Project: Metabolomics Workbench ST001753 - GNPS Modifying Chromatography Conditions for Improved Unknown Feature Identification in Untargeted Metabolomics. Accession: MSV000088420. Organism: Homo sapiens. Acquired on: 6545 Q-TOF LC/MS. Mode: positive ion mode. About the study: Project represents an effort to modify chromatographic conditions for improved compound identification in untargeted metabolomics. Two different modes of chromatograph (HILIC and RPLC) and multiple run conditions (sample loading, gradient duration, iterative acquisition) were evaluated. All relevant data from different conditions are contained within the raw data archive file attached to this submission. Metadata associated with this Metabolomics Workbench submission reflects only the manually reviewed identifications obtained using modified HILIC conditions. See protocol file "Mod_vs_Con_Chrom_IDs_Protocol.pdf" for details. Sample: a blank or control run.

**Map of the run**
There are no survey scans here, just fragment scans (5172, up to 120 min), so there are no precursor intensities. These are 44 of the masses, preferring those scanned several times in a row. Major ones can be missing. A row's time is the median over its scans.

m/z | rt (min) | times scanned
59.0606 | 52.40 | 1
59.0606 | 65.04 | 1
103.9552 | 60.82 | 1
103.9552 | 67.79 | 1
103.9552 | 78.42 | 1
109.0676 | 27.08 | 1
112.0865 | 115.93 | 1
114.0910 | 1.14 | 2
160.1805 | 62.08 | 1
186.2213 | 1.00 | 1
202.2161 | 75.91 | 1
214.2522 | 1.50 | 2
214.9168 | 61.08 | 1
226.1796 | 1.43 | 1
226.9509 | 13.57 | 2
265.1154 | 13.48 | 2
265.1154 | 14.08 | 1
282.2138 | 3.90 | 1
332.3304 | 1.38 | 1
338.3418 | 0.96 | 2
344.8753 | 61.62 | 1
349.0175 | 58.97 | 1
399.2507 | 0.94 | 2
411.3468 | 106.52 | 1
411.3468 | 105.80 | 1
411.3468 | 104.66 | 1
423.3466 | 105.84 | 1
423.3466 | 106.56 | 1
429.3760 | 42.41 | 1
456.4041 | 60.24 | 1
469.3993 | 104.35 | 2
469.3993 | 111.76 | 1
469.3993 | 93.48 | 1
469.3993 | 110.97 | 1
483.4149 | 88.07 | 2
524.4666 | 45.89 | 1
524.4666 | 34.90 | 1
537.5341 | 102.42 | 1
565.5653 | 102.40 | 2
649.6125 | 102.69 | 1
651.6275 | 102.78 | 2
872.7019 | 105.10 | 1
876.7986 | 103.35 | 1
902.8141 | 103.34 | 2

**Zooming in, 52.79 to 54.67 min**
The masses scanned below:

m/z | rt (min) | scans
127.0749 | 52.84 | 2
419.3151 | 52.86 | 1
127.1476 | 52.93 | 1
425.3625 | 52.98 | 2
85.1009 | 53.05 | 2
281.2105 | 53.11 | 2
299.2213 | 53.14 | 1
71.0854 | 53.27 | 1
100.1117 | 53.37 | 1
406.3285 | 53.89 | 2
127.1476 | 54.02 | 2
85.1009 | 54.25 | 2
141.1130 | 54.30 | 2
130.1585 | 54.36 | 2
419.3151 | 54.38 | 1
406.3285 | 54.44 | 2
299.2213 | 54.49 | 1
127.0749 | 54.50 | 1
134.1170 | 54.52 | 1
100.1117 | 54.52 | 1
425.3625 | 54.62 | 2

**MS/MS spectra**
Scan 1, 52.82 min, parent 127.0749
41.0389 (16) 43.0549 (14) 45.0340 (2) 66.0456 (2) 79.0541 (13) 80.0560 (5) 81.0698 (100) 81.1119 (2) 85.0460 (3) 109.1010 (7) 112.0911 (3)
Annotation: The ion is C7H11O2+.
Peak formulas, by exact mass:
m/z 41.0389 C3H5+
m/z 43.0549 C3H7+
m/z 79.0541 C6H7+
m/z 81.0698 C6H9+

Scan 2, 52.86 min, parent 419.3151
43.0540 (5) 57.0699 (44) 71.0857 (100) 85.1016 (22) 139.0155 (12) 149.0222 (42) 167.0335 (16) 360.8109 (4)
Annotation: [M+H]+ of Bis(3,5,5-trimethylhexyl) phthalate (C26H42O4); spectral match. CC(CCOC(=O)c1ccccc1C(=O)OCCC(C)CC(C)(C)C)CC(C)(C)C Stereochemistry is not determined.
Peak formulas, by exact mass:
m/z 43.0540 C3H7+
m/z 57.0699 C4H9+
m/z 71.0857 C5H11+
m/z 85.1016 C6H13+
m/z 167.0335 C8H7O4+

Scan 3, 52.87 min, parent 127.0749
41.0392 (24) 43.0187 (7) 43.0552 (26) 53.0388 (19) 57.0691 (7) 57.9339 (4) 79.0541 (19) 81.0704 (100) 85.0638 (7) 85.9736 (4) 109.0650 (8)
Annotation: The ion is C7H11O2+.
Peak formulas, by exact mass:
m/z 41.0392 C3H5+
m/z 43.0187 C2H3O+
m/z 43.0552 C3H7+
m/z 53.0388 C4H5+
m/z 57.0691 C4H9+
m/z 79.0541 C6H7+
m/z 81.0704 C6H9+
m/z 85.0638 C5H9O+
m/z 109.0650 C7H9O+

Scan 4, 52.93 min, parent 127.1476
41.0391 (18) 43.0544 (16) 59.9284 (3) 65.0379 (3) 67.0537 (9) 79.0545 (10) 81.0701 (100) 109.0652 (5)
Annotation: The ion is C9H19+. Some main peaks are unassigned, so the spectrum may be mixed.

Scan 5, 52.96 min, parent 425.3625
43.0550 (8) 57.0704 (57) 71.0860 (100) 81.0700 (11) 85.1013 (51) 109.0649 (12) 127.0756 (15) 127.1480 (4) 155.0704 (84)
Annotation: [M+H]+, C26H48O4, CC(C)CCCCCCOC(=O)C1CCCCC1C(=O)OCCCCCCC(C)C, DINCH [level 2].
Peak formulas, by exact mass:
m/z 57.0704 C4H9+ (piece *CC(C)C)
m/z 71.0860 C5H11+ (piece *CCC(C)C)
m/z 81.0700 C6H9+
m/z 85.1013 C6H13+ (piece *CCCC(C)C)
m/z 109.0649 C7H9O+
m/z 127.0756 C7H11O2+
m/z 127.1480 C9H19+ (piece *CCCCCCC(C)C)
m/z 155.0704 C8H11O3+

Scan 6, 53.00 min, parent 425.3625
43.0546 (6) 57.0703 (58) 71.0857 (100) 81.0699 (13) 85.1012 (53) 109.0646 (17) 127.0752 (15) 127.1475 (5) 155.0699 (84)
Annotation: C26H48O4, seen as [M+H]+. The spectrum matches DINCH, CC(C)CCCCCCOC(=O)C1CCCCC1C(=O)OCCCCCCC(C)C (MSI level 2).
Peak formulas, by exact mass:
m/z 57.0703 C4H9+ (piece *CC(C)C)
m/z 71.0857 C5H11+ (piece *CCC(C)C)
m/z 81.0699 C6H9+
m/z 85.1012 C6H13+ (piece *CCCC(C)C)
m/z 109.0646 C7H9O+
m/z 127.0752 C7H11O2+
m/z 127.1475 C9H19+ (piece *CCCCCCC(C)C)
m/z 155.0699 C8H11O3+

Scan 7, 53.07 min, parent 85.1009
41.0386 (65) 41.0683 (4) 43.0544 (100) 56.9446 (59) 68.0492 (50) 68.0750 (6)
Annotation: Best ion formula, uncertain: C6H13+.
Peak formulas, by exact mass:
m/z 41.0386 C3H5+
m/z 43.0544 C3H7+

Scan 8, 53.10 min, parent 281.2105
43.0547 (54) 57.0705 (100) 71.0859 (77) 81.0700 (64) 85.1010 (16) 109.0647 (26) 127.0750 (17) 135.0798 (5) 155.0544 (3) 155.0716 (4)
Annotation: The ion is C17H29O3+.
Peak formulas, by exact mass:
m/z 43.0547 C3H7+
m/z 57.0705 C4H9+
m/z 71.0859 C5H11+
m/z 81.0700 C6H9+
m/z 85.1010 C6H13+
m/z 109.0647 C7H9O+
m/z 127.0750 C7H11O2+
m/z 135.0798 C9H11O+

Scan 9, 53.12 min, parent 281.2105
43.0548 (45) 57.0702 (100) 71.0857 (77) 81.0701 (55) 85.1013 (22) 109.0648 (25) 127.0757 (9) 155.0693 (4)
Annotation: The ion is C17H29O3+.
Peak formulas, by exact mass:
m/z 43.0548 C3H7+
m/z 57.0702 C4H9+
m/z 71.0857 C5H11+
m/z 81.0701 C6H9+
m/z 85.1013 C6H13+
m/z 109.0648 C7H9O+
m/z 127.0757 C7H11O2+

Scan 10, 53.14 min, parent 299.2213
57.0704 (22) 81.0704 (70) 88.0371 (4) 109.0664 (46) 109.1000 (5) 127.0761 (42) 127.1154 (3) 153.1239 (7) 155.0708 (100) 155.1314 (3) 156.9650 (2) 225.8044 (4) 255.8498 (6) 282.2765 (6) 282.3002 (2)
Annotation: Likely formula C17H30O4 ([M+H]+, ion C17H31O4+).
Peak formulas, by exact mass:
m/z 57.0704 C4H9+
m/z 81.0704 C6H9+
m/z 127.0761 C7H11O2+
m/z 155.0708 C8H11O3+
Structure candidates for C17H30O4 [M+H]+, most likely first:
0.07 2-(7-methyloctoxycarbonyl)cyclohexane-1-carboxylic acid, CC(C)CCCCCCOC(=O)C1CCCCC1C(=O)O (in silico)
0.05 Mono-isononyl-cyclohexane-1,2-dicarboxylate, CCCCC(C)CCCOC(=O)C1CCCCC1C(=O)O
0.88 not listed

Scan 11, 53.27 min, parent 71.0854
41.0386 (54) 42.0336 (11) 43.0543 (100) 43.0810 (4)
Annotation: The ion is C5H11+.
Peak formulas, by exact mass:
m/z 41.0386 C3H5+
m/z 43.0543 C3H7+

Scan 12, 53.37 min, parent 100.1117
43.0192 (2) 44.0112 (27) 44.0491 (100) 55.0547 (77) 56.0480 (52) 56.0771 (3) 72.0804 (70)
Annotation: Likely formula C6H13N ([M+H]+, ion C6H14N+).
Peak formulas, by exact mass:
m/z 44.0491 C2H6N+
m/z 55.0547 C4H7+
m/z 72.0804 C4H10N+

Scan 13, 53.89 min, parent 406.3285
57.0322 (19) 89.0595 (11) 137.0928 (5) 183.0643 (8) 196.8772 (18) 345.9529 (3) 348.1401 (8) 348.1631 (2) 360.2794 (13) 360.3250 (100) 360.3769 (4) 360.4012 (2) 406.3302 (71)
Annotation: Mass differences fit CH2O2 to 360.3250. Small ions: 89.0595 C4H9O2+. Tentative formulas, best first: C25H44NO3+ 0.27. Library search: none.

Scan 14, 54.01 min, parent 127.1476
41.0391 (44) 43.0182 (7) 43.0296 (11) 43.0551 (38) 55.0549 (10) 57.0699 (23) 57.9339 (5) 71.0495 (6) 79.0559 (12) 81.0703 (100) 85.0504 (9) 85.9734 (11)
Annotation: The ion is C9H19+. Some main peaks are unassigned, so the spectrum may be mixed.

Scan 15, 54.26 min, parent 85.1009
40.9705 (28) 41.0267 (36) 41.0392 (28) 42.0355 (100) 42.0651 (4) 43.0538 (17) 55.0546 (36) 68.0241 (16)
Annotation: The ion is C6H13+. This ion alone may not settle the call. Some main peaks are unassigned, so the spectrum may be mixed.

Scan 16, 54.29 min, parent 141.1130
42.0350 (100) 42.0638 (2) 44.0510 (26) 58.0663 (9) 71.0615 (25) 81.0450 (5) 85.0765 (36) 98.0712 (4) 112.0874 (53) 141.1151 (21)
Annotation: Best ion formula, uncertain: C6H13N4+. This ion alone may not settle the call.

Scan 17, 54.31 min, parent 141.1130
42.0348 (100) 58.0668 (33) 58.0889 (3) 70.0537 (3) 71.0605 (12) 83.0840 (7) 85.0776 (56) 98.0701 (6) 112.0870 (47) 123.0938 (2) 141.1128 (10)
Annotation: Putatively Methenamine (C6H12N4, [M+H]+): C1N2CN3CN1CN(C2)C3.
Peak formulas, by exact mass:
m/z 42.0348 C2H4N+
m/z 71.0605 C3H7N2+
m/z 112.0870 C5H10N3+
m/z 141.1128 C6H13N4+ (precursor)

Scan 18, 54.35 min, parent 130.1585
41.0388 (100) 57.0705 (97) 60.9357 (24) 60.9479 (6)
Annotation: The ion is C8H20N+. Likely class: Organonitrogen compounds.
Peak formulas, by exact mass:
m/z 41.0388 C3H5+
m/z 57.0705 C4H9+

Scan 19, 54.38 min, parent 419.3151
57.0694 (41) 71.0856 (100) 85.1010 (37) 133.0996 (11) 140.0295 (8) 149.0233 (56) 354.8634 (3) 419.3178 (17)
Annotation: Tentative formulas, best first: C26H43O4+ 0.73. If C26H43O4+: fragments: 149.0233 C8H5O3+, 85.1010 C6H13+, 71.0856 C5H11+, 57.0694 C4H9+. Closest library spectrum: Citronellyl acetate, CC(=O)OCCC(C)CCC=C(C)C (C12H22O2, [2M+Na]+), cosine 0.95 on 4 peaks; too weak to name it.

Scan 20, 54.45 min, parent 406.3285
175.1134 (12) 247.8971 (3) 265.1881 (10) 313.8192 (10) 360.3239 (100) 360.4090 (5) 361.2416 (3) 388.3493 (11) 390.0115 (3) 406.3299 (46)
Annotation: Mass differences fit CH2O2 to 360.3239. Tentative formulas, best first: C25H44NO3+ 0.28. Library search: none.

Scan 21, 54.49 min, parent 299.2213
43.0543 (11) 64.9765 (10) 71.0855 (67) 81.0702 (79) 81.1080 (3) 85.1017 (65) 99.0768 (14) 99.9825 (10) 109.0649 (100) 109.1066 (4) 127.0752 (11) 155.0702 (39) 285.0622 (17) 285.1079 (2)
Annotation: Likely formula C17H30O4 ([M+H]+, ion C17H31O4+).
Peak formulas, by exact mass:
m/z 43.0543 C3H7+
m/z 71.0855 C5H11+
m/z 81.0702 C6H9+
m/z 85.1017 C6H13+
m/z 109.0649 C7H9O+
m/z 127.0752 C7H11O2+
m/z 155.0702 C8H11O3+
Structure candidates for C17H30O4 [M+H]+, most likely first:
0.07 2-(7-methyloctoxycarbonyl)cyclohexane-1-carboxylic acid, CC(C)CCCCCCOC(=O)C1CCCCC1C(=O)O (in silico)
0.05 Mono-isononyl-cyclohexane-1,2-dicarboxylate, CCCCC(C)CCCOC(=O)C1CCCCC1C(=O)O
0.88 not listed

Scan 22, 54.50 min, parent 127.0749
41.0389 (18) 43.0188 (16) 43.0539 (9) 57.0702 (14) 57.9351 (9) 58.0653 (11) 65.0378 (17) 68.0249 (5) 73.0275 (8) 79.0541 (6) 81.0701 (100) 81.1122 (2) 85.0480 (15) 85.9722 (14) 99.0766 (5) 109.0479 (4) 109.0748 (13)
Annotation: Likely formula C7H10O2 ([M+H]+, ion C7H11O2+).
Peak formulas, by exact mass:
m/z 41.0389 C3H5+
m/z 43.0188 C2H3O+
m/z 43.0539 C3H7+
m/z 57.0702 C4H9+
m/z 65.0378 C5H5+
m/z 73.0275 C3H5O2+
m/z 79.0541 C6H7+
m/z 81.0701 C6H9+

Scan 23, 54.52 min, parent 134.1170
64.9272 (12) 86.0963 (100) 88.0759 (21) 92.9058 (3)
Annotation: Likely formula C6H15NO2 ([M+H]+, ion C6H16NO2+).
Peak formulas, by exact mass:
m/z 86.0963 C5H12N+
m/z 88.0759 C4H10NO+

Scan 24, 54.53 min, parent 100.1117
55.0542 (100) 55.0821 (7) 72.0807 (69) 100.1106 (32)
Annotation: Likely formula C6H13N ([M+H]+, ion C6H14N+).
Peak formulas, by exact mass:
m/z 55.0542 C4H7+
m/z 72.0807 C4H10N+

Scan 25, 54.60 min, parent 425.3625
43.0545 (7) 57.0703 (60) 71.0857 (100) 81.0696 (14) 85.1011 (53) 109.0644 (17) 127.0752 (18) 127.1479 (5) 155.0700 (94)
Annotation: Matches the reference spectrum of DINCH. Formula C26H48O4, ion [M+H]+, structure CC(C)CCCCCCOC(=O)C1CCCCC1C(=O)OCCCCCCC(C)C.
Peak formulas, by exact mass:
m/z 57.0703 C4H9+ (piece *CC(C)C)
m/z 71.0857 C5H11+ (piece *CCC(C)C)
m/z 81.0696 C6H9+
m/z 85.1011 C6H13+ (piece *CCCC(C)C)
m/z 109.0644 C7H9O+
m/z 127.0752 C7H11O2+
m/z 127.1479 C9H19+ (piece *CCCCCCC(C)C)
m/z 155.0700 C8H11O3+

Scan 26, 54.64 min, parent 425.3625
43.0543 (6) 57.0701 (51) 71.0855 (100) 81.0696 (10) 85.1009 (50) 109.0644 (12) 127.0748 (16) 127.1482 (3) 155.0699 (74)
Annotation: C26H48O4, seen as [M+H]+. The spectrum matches DINCH, CC(C)CCCCCCOC(=O)C1CCCCC1C(=O)OCCCCCCC(C)C (MSI level 2).
Peak formulas, by exact mass:
m/z 57.0701 C4H9+ (piece *CC(C)C)
m/z 71.0855 C5H11+ (piece *CCC(C)C)
m/z 81.0696 C6H9+
m/z 85.1009 C6H13+ (piece *CCCC(C)C)
m/z 109.0644 C7H9O+
m/z 127.0748 C7H11O2+
m/z 127.1482 C9H19+ (piece *CCCCCCC(C)C)
m/z 155.0699 C8H11O3+

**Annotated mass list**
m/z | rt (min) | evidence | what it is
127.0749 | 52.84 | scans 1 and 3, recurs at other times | C7H11O2+ (perhaps background, or a peak's tail)
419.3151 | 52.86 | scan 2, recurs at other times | putatively Bis(3,5,5-trimethylhexyl) phthalate or an isomer, C26H42O4 [M+H]+, usually a lab contaminant (perhaps background, or a peak's tail)
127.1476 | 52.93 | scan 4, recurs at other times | probably C9H19+ (the spectrum may be mixed) (perhaps background, or a peak's tail)
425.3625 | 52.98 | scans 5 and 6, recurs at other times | putatively DINCH, C26H48O4 [M+H]+, usually a lab contaminant (perhaps background, or a peak's tail)
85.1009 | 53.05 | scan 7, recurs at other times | tentatively C6H13+ (perhaps background, or a peak's tail)
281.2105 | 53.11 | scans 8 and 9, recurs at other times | C17H29O3+ (perhaps background, or a peak's tail)
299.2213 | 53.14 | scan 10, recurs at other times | probably C17H30O4 [M+H]+ (perhaps background, or a peak's tail)
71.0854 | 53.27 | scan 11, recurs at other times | C5H11+ (perhaps background, or a peak's tail)
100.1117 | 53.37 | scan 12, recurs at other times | probably C6H13N [M+H]+ (perhaps background, or a peak's tail)
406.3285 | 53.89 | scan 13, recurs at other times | unknown (perhaps background, or a peak's tail)
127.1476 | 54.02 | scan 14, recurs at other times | probably C9H19+ (the spectrum may be mixed) (perhaps background, or a peak's tail)
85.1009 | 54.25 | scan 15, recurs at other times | probably C6H13+ (the spectrum may be mixed) (perhaps background, or a peak's tail)
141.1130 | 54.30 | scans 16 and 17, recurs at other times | putatively Methenamine, C6H12N4 [M+H]+, usually a lab contaminant (perhaps background, or a peak's tail)
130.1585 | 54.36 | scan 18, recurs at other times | C8H20N+ (perhaps background, or a peak's tail)
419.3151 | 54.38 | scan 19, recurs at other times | unknown (perhaps background, or a peak's tail)
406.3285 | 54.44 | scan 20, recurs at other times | unknown (perhaps background, or a peak's tail)
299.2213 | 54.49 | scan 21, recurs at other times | probably C17H30O4 [M+H]+ (perhaps background, or a peak's tail)
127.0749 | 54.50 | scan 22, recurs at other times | probably C7H10O2 [M+H]+ (perhaps background, or a peak's tail)
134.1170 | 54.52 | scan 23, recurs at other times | probably C6H15NO2 [M+H]+ (perhaps background, or a peak's tail)
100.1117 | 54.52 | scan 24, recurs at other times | probably C6H13N [M+H]+ (perhaps background, or a peak's tail)
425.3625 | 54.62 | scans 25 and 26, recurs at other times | putatively DINCH, C26H48O4 [M+H]+, usually a lab contaminant (perhaps background, or a peak's tail)